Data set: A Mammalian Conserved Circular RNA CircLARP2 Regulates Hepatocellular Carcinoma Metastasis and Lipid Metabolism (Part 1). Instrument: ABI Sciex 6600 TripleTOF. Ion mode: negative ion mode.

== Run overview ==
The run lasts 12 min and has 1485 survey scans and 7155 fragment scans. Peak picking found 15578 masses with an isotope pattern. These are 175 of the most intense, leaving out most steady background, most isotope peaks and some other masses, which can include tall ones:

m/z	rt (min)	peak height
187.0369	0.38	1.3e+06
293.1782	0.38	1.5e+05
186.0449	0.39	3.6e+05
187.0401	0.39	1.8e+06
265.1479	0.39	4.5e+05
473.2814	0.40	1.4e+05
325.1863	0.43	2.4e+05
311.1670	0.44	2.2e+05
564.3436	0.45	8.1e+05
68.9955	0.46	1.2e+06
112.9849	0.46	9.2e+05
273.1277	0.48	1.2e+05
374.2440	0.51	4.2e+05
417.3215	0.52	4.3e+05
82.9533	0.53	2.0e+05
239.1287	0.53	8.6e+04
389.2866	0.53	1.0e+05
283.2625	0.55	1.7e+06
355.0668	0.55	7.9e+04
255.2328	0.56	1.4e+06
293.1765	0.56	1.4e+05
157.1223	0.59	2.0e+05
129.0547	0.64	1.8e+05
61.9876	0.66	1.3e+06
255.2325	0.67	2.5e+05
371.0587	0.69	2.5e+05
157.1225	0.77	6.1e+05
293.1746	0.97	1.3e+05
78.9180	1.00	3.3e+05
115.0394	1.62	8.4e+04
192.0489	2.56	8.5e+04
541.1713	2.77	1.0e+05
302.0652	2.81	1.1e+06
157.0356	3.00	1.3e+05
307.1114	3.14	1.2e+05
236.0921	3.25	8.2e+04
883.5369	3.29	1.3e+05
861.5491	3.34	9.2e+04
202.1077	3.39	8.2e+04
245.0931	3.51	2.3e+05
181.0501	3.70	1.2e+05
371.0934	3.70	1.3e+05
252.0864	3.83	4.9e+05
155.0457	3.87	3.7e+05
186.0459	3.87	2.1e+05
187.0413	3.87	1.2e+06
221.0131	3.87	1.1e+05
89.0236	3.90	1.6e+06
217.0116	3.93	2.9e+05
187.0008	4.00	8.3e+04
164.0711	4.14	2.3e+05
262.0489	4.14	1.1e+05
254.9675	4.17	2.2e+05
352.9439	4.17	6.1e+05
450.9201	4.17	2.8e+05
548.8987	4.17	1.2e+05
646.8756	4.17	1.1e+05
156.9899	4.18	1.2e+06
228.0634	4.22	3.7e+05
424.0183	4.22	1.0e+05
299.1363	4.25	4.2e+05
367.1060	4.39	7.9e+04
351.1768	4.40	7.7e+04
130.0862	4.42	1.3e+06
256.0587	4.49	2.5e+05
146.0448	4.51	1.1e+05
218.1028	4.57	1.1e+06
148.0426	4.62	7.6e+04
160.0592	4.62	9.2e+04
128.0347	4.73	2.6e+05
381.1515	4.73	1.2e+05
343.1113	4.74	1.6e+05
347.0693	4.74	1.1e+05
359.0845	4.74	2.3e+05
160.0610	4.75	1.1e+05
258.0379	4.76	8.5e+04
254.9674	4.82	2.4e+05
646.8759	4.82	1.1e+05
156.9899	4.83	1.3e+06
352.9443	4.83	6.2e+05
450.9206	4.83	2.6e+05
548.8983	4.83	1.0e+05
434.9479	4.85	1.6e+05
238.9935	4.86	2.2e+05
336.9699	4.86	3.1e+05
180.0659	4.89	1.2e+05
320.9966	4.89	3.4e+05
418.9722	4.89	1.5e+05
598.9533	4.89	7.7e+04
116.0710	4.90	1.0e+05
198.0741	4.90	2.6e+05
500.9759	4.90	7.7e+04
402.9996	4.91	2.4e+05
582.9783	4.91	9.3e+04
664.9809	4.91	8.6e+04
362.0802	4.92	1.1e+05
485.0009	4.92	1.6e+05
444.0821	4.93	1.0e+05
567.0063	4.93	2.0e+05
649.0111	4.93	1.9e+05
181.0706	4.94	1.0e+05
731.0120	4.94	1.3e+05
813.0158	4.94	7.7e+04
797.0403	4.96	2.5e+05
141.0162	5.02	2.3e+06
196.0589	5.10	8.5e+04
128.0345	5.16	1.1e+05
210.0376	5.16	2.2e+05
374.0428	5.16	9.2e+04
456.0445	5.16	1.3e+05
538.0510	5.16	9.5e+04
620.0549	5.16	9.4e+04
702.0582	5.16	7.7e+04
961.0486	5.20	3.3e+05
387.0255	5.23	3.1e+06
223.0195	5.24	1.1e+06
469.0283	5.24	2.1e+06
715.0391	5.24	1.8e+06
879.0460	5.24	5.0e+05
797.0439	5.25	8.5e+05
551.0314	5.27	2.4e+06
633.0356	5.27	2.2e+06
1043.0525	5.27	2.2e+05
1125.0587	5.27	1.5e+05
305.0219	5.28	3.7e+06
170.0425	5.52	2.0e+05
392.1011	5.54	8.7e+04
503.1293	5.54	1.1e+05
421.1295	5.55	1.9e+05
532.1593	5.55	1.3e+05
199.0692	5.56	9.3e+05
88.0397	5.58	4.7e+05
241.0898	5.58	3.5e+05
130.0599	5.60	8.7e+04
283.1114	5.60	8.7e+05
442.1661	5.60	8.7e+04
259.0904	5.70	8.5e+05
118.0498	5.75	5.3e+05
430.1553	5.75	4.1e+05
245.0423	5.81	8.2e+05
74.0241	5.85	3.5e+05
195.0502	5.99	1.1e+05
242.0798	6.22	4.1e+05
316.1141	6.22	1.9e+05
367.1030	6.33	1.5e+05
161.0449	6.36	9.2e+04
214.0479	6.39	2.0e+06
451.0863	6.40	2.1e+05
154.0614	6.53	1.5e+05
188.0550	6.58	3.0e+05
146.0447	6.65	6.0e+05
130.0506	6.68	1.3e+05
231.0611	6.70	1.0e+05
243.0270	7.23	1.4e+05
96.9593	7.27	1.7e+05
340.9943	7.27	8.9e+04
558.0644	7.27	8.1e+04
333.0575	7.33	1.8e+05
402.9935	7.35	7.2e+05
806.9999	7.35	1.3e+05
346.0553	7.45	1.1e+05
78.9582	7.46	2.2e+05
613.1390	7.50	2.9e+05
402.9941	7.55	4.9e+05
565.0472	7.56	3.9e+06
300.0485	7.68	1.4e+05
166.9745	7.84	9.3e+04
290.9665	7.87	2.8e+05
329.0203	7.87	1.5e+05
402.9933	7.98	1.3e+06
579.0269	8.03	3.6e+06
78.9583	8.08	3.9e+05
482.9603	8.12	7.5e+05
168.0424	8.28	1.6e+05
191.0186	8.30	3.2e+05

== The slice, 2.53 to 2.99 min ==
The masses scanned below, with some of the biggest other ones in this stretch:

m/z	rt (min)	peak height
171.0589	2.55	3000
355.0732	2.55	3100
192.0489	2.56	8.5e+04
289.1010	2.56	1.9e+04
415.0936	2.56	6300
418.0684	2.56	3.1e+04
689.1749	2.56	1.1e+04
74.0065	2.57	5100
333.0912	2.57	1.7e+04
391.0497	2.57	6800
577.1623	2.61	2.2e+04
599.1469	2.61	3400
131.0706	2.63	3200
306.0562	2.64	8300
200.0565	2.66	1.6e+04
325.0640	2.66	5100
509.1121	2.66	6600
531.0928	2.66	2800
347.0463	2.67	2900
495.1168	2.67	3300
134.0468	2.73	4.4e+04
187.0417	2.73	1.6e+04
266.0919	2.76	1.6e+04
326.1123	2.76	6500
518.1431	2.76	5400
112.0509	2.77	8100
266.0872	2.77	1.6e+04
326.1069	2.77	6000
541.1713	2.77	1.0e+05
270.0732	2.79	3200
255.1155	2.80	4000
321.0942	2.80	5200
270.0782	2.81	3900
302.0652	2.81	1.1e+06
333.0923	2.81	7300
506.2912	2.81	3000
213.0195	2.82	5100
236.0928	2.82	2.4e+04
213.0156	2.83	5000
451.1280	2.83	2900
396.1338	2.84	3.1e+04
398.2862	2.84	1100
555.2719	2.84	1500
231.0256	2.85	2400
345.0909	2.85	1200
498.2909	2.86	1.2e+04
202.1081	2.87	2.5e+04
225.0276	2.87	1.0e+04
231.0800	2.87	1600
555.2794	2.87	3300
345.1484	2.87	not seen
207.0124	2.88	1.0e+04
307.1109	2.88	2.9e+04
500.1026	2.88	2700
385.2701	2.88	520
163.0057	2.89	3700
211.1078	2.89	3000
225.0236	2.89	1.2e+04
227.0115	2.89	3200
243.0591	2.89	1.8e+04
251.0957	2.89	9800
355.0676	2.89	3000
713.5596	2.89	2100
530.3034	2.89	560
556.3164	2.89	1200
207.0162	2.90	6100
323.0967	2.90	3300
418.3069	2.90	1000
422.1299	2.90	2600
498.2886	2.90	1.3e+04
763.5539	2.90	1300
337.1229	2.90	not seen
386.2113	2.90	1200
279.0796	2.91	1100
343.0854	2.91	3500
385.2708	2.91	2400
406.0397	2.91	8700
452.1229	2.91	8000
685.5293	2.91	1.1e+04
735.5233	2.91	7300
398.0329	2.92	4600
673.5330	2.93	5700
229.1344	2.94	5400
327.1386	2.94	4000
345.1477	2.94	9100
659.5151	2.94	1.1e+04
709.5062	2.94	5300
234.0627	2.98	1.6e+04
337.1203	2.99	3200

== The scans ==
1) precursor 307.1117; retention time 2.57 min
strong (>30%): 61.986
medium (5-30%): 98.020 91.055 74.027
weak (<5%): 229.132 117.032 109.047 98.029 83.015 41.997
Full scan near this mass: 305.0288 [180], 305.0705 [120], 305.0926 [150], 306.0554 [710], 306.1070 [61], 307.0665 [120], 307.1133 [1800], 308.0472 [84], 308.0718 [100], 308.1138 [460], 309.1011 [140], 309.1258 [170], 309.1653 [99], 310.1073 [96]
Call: Best ion formula, uncertain: C15H19N2O3S-. A better scan would help confirm this. Much of the strong signal is not assigned to this ion.

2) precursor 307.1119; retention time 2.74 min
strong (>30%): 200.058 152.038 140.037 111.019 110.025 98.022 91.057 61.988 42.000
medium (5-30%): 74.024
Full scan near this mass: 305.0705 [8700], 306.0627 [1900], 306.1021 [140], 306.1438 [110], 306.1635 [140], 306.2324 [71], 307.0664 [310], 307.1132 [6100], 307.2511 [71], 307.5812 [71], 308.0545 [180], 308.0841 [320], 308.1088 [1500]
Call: Ion formula C15H19N2O3S-; adduct and structure open. A better scan would help confirm this.
Annotated peaks:
  74.024: C2H4NO2-
  110.025: C5H4NO2-
  111.019: C4H3N2O2-
  200.058: C11H8N2O2-•

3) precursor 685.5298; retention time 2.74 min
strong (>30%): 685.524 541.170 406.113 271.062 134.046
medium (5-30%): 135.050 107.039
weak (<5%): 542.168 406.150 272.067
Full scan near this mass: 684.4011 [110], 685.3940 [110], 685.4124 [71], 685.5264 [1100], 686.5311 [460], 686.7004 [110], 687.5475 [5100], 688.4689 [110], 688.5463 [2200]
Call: Best ion formula, uncertain: C38H74N2O6P-. A better scan would help confirm this.

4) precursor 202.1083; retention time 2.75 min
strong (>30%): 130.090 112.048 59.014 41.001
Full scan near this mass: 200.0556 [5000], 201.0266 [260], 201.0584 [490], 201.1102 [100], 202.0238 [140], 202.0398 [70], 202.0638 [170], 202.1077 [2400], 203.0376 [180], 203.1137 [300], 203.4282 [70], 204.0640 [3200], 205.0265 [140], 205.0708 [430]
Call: C9H16NO4-; most likely C9H17NO4 as [M-H]-. No structure assigned. Much of the strong signal is not assigned to this ion.

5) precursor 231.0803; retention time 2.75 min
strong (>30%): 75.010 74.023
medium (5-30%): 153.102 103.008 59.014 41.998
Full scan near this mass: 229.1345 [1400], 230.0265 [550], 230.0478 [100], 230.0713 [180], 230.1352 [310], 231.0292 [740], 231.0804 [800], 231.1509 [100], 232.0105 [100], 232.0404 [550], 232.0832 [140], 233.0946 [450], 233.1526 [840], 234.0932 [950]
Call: C9H15N2O3S-; most likely C9H16N2O3S as [M-H]-. No structure assigned. Much of the strong signal is not assigned to this ion. The spectrum may be mixed.

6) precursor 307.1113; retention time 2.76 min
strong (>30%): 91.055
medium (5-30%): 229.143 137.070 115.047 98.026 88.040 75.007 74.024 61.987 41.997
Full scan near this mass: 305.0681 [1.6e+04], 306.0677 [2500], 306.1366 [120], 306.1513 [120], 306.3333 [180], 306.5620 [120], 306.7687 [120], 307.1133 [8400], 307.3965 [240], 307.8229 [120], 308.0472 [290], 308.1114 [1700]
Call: Best ion formula, uncertain: C15H19N2O3S-.
Annotated peaks:
  74.024: C2H4NO2-
  88.040: C3H6NO2-
  91.055: C7H7-

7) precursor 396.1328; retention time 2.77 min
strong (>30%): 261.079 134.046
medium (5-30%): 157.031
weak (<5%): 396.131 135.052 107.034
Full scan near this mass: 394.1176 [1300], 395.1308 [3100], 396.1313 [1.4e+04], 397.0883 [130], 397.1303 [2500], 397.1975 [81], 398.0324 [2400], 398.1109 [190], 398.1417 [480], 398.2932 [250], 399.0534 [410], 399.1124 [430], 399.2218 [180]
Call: Ranked ion formulas (unconfirmed): C15H26NO9S-, score 0.46.

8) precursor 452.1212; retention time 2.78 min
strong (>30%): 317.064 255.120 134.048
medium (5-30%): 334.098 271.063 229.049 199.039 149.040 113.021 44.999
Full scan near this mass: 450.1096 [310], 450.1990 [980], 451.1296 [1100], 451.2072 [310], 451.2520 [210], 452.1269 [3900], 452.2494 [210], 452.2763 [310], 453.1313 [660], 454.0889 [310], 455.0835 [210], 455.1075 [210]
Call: Unassigned.

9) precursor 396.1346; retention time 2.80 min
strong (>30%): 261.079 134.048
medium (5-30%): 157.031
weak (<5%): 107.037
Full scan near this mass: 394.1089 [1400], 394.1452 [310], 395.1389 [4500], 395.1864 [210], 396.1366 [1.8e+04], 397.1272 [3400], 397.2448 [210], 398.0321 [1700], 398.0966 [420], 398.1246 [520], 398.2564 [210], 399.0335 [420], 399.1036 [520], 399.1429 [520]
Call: No annotation.

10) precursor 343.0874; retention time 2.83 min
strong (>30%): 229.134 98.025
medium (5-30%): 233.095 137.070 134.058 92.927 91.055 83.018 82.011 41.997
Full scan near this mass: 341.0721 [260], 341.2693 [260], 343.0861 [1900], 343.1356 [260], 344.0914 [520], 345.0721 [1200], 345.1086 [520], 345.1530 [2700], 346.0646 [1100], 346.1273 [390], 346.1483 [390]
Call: Best ion formula, uncertain: C15H20ClN2O3S-. Another ion of the same compound would help confirm this.
Annotated peaks:
  91.055: C7H7-
  98.025: C4H4NO2-
  229.134: C14H17N2O-

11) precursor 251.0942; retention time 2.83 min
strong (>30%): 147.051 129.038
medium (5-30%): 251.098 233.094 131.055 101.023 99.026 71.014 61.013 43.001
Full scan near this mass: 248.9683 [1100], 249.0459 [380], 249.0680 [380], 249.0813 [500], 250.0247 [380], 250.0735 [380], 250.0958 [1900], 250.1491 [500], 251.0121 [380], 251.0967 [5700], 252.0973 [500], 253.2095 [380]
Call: Fragments with one fitting formula: 71.014 C3H3O2-.

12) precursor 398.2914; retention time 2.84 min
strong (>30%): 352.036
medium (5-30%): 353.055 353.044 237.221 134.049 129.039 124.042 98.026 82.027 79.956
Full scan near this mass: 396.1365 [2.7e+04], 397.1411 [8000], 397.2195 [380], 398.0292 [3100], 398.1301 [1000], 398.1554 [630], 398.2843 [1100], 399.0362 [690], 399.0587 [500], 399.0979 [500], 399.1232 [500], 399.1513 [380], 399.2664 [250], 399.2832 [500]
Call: Best ion formula, uncertain: C22H40NO5-. A better scan would help confirm this. Much of the strong signal is not assigned to this ion.

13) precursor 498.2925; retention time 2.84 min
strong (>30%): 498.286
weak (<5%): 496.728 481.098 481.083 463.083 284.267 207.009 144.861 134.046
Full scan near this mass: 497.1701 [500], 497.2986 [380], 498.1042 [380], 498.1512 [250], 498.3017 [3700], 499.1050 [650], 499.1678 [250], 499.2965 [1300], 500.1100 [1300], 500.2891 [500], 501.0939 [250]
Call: Best ion formula, uncertain: C26H44NO6S-. A better scan would help confirm this.

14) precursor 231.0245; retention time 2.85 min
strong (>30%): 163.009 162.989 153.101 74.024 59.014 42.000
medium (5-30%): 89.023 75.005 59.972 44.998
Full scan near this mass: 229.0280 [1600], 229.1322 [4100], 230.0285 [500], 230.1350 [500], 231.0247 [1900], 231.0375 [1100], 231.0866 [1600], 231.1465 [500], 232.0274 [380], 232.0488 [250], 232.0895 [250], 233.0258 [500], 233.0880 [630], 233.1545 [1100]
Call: Fragments with one fitting formula: 89.023 C3H5O3-, 74.024 C2H4NO2-, 59.014 C2H3O2-. The spectrum may be mixed.

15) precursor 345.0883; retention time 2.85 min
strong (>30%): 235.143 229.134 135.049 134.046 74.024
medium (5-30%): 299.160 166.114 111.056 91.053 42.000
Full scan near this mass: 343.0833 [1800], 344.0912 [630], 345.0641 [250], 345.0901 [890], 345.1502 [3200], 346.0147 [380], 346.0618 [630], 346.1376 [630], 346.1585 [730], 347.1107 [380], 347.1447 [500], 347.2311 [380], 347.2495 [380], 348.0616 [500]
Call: Fragments with one fitting formula: 111.056 C5H7N2O-, 74.024 C2H4NO2-. The spectrum may be mixed.

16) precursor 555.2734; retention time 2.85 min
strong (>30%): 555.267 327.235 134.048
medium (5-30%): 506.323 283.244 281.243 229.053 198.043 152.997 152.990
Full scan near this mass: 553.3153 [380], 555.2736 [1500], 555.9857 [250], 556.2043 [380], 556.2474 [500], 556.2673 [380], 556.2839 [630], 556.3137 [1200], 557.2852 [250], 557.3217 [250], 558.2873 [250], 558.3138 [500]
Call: Ion formula C28H44O9P-; adduct and structure open.

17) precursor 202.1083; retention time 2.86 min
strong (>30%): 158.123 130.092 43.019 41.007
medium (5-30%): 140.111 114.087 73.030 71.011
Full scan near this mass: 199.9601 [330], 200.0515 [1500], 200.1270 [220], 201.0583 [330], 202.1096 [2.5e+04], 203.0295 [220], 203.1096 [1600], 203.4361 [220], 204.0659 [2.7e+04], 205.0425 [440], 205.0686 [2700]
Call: Ion formula C9H16NO4-; adduct and structure open. A better scan would help confirm this. Much of the strong signal is not assigned to this ion.

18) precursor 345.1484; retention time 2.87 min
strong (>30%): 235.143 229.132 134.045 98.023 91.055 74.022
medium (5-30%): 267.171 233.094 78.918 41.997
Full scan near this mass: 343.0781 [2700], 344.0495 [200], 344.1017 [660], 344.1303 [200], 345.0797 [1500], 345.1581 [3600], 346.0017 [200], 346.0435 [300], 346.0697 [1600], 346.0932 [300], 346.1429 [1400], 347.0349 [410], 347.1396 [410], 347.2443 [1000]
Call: Fragments with one fitting formula: 91.055 C7H7-.

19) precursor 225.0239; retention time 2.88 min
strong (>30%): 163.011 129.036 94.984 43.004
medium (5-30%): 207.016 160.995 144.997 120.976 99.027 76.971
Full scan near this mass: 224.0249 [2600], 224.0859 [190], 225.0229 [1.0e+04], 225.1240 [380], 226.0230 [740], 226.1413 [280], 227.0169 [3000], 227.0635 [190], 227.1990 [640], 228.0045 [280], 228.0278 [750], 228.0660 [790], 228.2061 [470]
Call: Best ion formula, uncertain: C5H6N4NaO5-. Another ion of the same compound would help confirm this. Much of the strong signal is not assigned to this ion.

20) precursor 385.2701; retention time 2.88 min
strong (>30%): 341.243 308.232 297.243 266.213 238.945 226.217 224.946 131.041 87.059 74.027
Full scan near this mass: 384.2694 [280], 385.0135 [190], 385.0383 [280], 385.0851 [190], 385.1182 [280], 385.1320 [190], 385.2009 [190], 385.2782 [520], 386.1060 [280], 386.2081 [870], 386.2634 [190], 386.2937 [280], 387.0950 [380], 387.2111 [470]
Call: Best ion formula, uncertain: C20H37N2O5-.
Annotated peaks:
  226.217: C14H28NO-
  266.213: C16H28NO2-
  297.243: C18H33O3-
  341.243: C18H33N2O4-
Structure candidates for C20H38N2O5 [M-H]-, most likely first:
  CCCCCCCCCCCCCC(=O)NCC(=O)NC(C(=O)O)C(C)O (in silico) 0.12
  CCCCCCCCCCCCCC(=O)NC(C(=O)NCC(=O)O)C(C)O (in silico) 0.06
  not listed 0.82

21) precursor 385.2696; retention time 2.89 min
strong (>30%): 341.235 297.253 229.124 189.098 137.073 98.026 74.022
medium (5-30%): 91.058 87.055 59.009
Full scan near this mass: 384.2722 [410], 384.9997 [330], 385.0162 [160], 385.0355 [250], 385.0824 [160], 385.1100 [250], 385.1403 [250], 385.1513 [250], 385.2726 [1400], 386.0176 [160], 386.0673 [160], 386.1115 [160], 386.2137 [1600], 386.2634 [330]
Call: Best ion formula, uncertain: C20H37N2O5-. A better scan would help confirm this. The spectrum may be mixed.

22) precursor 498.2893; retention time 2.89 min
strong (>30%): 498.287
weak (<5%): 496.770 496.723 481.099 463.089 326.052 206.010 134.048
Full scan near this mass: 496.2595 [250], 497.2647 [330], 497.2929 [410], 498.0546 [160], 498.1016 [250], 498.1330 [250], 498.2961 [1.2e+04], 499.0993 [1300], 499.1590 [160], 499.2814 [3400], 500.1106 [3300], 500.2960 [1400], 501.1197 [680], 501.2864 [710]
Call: Best ion formula, uncertain: C26H44NO6S-. A better scan would help confirm this.

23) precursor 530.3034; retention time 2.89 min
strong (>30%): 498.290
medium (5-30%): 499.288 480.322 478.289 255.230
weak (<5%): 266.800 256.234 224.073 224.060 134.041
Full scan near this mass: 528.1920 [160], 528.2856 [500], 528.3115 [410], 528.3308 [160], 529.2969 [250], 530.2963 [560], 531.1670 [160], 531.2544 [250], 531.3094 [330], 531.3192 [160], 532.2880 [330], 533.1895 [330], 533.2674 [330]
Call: Best ion formula, uncertain: C24H50ClNO7P-. A better scan would help confirm this.

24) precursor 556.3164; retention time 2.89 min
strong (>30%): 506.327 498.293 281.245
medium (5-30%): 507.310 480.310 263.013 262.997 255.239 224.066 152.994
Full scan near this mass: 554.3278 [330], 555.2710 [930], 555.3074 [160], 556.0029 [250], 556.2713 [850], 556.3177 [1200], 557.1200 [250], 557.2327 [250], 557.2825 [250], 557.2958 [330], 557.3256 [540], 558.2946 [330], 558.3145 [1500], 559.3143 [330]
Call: Ion formula C26H52ClNO7P-; adduct and structure open. A better scan would help confirm this.

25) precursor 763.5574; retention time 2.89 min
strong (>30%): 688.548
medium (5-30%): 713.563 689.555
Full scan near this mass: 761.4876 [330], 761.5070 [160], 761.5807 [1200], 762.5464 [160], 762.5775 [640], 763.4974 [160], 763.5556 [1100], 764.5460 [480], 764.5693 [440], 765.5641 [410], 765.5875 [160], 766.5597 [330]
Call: Best ion formula, uncertain: C40H80N2O9P-.

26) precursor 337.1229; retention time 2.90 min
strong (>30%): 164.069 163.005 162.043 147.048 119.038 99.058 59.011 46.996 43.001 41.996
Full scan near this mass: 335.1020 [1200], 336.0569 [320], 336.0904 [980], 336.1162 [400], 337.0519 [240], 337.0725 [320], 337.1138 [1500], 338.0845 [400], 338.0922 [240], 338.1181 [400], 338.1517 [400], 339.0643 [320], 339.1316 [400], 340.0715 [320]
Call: C16H21N2O4S-; most likely C16H22N2O4S as [M-H]-. No structure assigned. Much of the strong signal is not assigned to this ion.

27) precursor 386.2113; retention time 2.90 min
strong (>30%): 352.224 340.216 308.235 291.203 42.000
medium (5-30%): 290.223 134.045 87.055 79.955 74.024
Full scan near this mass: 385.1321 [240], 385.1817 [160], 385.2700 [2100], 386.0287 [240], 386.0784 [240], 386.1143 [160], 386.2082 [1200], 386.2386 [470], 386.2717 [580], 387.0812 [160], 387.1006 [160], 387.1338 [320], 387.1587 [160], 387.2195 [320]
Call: C18H32N3O4S-; most likely C18H33N3O4S as [M-H]-. No structure assigned. Class: Carboxylic acids and derivatives. A better scan would help confirm this. The spectrum may be mixed.
Annotated peaks:
  74.024: C2H4NO2-
  134.045: C4H8NO4-
  290.223: C17H28N3O-
  308.235: C17H30N3O2-
  352.224: C18H30N3O4-

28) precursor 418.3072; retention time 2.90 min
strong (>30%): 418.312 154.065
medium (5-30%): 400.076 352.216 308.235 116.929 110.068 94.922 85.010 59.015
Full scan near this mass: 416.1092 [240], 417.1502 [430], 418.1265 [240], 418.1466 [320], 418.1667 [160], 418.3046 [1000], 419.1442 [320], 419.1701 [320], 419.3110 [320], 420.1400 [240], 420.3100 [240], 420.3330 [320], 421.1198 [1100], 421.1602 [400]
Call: Best ion formula, uncertain: C22H45NO4P-. Another ion of the same compound would help confirm this.

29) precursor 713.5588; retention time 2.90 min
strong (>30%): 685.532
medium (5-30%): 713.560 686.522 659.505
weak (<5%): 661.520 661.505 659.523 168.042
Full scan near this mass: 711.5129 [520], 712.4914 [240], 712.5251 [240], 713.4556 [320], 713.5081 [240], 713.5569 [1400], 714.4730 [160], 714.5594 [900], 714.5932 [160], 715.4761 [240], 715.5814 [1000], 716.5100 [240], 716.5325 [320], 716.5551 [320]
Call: Best ion formula, uncertain: C40H78N2O6P-. Another ion of the same compound would help confirm this.
Annotated peaks:
  685.532: C38H74N2O6P-
  713.560: C40H78N2O6P- precursor

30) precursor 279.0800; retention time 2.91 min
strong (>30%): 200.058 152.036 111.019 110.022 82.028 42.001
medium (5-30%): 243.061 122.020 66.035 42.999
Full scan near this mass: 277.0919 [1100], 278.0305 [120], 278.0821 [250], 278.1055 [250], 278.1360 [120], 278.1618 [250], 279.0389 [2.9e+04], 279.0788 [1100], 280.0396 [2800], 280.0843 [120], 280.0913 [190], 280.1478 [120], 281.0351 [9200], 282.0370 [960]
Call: Fragments with one fitting formula: 111.019 C4H3N2O2-, 66.035 C4H4N-. The spectrum may be mixed.

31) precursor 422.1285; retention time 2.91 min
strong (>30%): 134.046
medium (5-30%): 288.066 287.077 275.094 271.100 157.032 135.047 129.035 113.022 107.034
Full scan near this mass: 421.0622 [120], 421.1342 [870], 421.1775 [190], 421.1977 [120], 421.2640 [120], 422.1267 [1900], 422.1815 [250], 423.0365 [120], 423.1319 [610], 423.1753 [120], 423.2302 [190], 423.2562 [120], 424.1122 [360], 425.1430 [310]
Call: No confident match or formula.

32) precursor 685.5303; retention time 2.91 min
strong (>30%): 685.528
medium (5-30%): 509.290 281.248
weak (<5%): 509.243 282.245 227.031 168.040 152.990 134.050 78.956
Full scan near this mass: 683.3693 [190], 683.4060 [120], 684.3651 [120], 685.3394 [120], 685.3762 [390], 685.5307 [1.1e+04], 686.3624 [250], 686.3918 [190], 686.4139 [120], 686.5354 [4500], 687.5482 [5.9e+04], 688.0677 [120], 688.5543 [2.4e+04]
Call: Likely the lipid SM 33:2;O2 (C38H75N2O6P, [M-H]-). A better scan would help confirm this.
Annotated peaks:
  281.248: C18H33O2-
  685.528: C38H74N2O6P- precursor

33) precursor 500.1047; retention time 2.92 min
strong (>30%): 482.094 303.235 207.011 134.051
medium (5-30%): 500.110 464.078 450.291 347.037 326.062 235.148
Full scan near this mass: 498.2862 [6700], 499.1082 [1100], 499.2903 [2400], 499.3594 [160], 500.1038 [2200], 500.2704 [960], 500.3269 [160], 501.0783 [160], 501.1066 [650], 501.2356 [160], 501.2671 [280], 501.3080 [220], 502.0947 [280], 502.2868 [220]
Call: Neutral losses: H2O to 482.094.

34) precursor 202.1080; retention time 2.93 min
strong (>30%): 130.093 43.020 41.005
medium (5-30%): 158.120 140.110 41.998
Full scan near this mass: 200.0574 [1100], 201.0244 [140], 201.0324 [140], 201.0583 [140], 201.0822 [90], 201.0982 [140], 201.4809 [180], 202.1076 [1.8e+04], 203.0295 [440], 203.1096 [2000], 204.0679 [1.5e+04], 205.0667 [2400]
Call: Ion formula C9H16NO4-; adduct and structure open. A better scan would help confirm this. Much of the strong signal is not assigned to this ion.

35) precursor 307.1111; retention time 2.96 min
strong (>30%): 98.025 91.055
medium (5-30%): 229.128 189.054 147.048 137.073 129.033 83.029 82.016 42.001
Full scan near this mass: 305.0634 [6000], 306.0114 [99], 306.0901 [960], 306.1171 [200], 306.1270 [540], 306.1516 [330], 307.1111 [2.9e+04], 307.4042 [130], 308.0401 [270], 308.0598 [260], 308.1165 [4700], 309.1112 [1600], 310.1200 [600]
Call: Best ion formula, uncertain: C15H19N2O3S-. This spectrum alone may not be enough to confirm it.
Annotated peaks:
  91.055: C7H7-
  98.025: C4H4NO2-
  147.048: C6H11O2S-
Structure candidates for C15H20N2O3S [M-H]-, most likely first:
  benzylpenilloic acid, CC1(C)SC(CNC(=O)Cc2ccccc2)NC1C(=O)O 0.44
  not listed 0.56

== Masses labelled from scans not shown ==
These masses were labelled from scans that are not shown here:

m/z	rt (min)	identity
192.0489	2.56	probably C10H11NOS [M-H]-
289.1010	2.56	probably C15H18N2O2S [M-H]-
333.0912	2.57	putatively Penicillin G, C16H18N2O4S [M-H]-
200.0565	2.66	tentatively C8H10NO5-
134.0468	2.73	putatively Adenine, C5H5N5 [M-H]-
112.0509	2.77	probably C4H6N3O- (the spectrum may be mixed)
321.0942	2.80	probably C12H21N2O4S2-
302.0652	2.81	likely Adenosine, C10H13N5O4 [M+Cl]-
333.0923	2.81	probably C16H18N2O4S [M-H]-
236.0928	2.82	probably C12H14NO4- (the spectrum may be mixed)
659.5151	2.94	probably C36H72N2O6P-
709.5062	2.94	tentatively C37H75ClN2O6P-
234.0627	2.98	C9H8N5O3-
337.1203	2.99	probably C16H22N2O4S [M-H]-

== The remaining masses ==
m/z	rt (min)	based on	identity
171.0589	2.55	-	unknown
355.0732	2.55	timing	probably [M+Na-2H]- of the molecule that gives 333.0912 (putatively Penicillin G)
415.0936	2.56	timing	probably [M-H+CH3COONa]- of the molecule that gives 333.0912 (putatively Penicillin G)
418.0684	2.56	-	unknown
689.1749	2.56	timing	probably [2M+Na-2H]- of the molecule that gives 333.0912 (putatively Penicillin G)
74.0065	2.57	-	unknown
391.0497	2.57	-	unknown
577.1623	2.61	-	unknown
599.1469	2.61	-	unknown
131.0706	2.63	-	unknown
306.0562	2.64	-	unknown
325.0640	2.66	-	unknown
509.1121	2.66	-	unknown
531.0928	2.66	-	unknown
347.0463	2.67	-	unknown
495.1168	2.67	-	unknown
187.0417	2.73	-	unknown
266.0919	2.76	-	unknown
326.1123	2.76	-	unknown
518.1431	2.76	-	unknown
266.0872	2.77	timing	probably [M-H]- of the molecule that gives 302.0652 (likely Adenosine)
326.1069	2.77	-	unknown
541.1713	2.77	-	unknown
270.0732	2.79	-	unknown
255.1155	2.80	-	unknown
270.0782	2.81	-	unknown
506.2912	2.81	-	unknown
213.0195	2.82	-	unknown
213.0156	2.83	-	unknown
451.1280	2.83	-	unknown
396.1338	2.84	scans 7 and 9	unknown
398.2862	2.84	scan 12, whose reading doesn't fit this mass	unknown
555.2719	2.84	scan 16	probably C28H44O9P-
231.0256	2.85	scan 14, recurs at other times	unknown (perhaps background, or a peak's tail)
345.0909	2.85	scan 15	unknown
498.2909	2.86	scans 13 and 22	tentatively C26H44NO6S-
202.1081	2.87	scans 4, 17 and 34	probably C9H17NO4 [M-H]- (the spectrum may be mixed)
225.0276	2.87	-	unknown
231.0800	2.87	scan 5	probably C9H16N2O3S [M-H]- (the spectrum may be mixed)
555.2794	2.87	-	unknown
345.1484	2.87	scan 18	unknown
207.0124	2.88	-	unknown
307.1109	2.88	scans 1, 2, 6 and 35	tentatively C15H19N2O3S- (the spectrum may be mixed)
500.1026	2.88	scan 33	unknown
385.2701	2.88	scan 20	tentatively C20H37N2O5-
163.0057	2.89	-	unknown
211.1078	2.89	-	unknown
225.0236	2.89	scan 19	tentatively C5H6N4NaO5- (the spectrum may be mixed)
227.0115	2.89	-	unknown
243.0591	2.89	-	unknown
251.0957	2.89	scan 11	unknown
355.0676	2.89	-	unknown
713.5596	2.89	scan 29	tentatively C40H78N2O6P-
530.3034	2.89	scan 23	tentatively C24H50ClNO7P-
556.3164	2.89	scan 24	probably C26H52ClNO7P-
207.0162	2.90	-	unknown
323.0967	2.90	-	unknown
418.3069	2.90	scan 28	tentatively C22H45NO4P-
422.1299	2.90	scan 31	unknown
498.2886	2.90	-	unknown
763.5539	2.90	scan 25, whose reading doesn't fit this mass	unknown
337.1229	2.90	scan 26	probably C16H22N2O4S [M-H]- (the spectrum may be mixed) (not in the survey scan, so doubtful)
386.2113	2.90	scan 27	probably C18H33N3O4S [M-H]- (the spectrum may be mixed)
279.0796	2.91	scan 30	unknown
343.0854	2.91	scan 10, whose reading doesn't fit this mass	unknown
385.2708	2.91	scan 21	tentatively C20H37N2O5- (the spectrum may be mixed)
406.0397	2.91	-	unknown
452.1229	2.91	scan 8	unknown
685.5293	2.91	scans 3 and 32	likely SM 33:2;O2, C38H75N2O6P [M-H]-
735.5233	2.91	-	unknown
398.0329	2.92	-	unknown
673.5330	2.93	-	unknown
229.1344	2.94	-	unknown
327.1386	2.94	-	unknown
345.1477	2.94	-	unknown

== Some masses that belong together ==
- At 2.57 min, 4 masses probably come from one molecule, putatively Penicillin G (C16H18N2O4S): 333.0912 [M-H]-, 355.0732 [M+Na-2H]-, 415.0936 [M-H+CH3COONa]- and 689.1749 [2M+Na-2H]-.
- At 2.81 min, 2 masses probably come from one molecule, likely Adenosine (C10H13N5O4): 302.0652 [M+Cl]- and 266.0872 [M-H]-.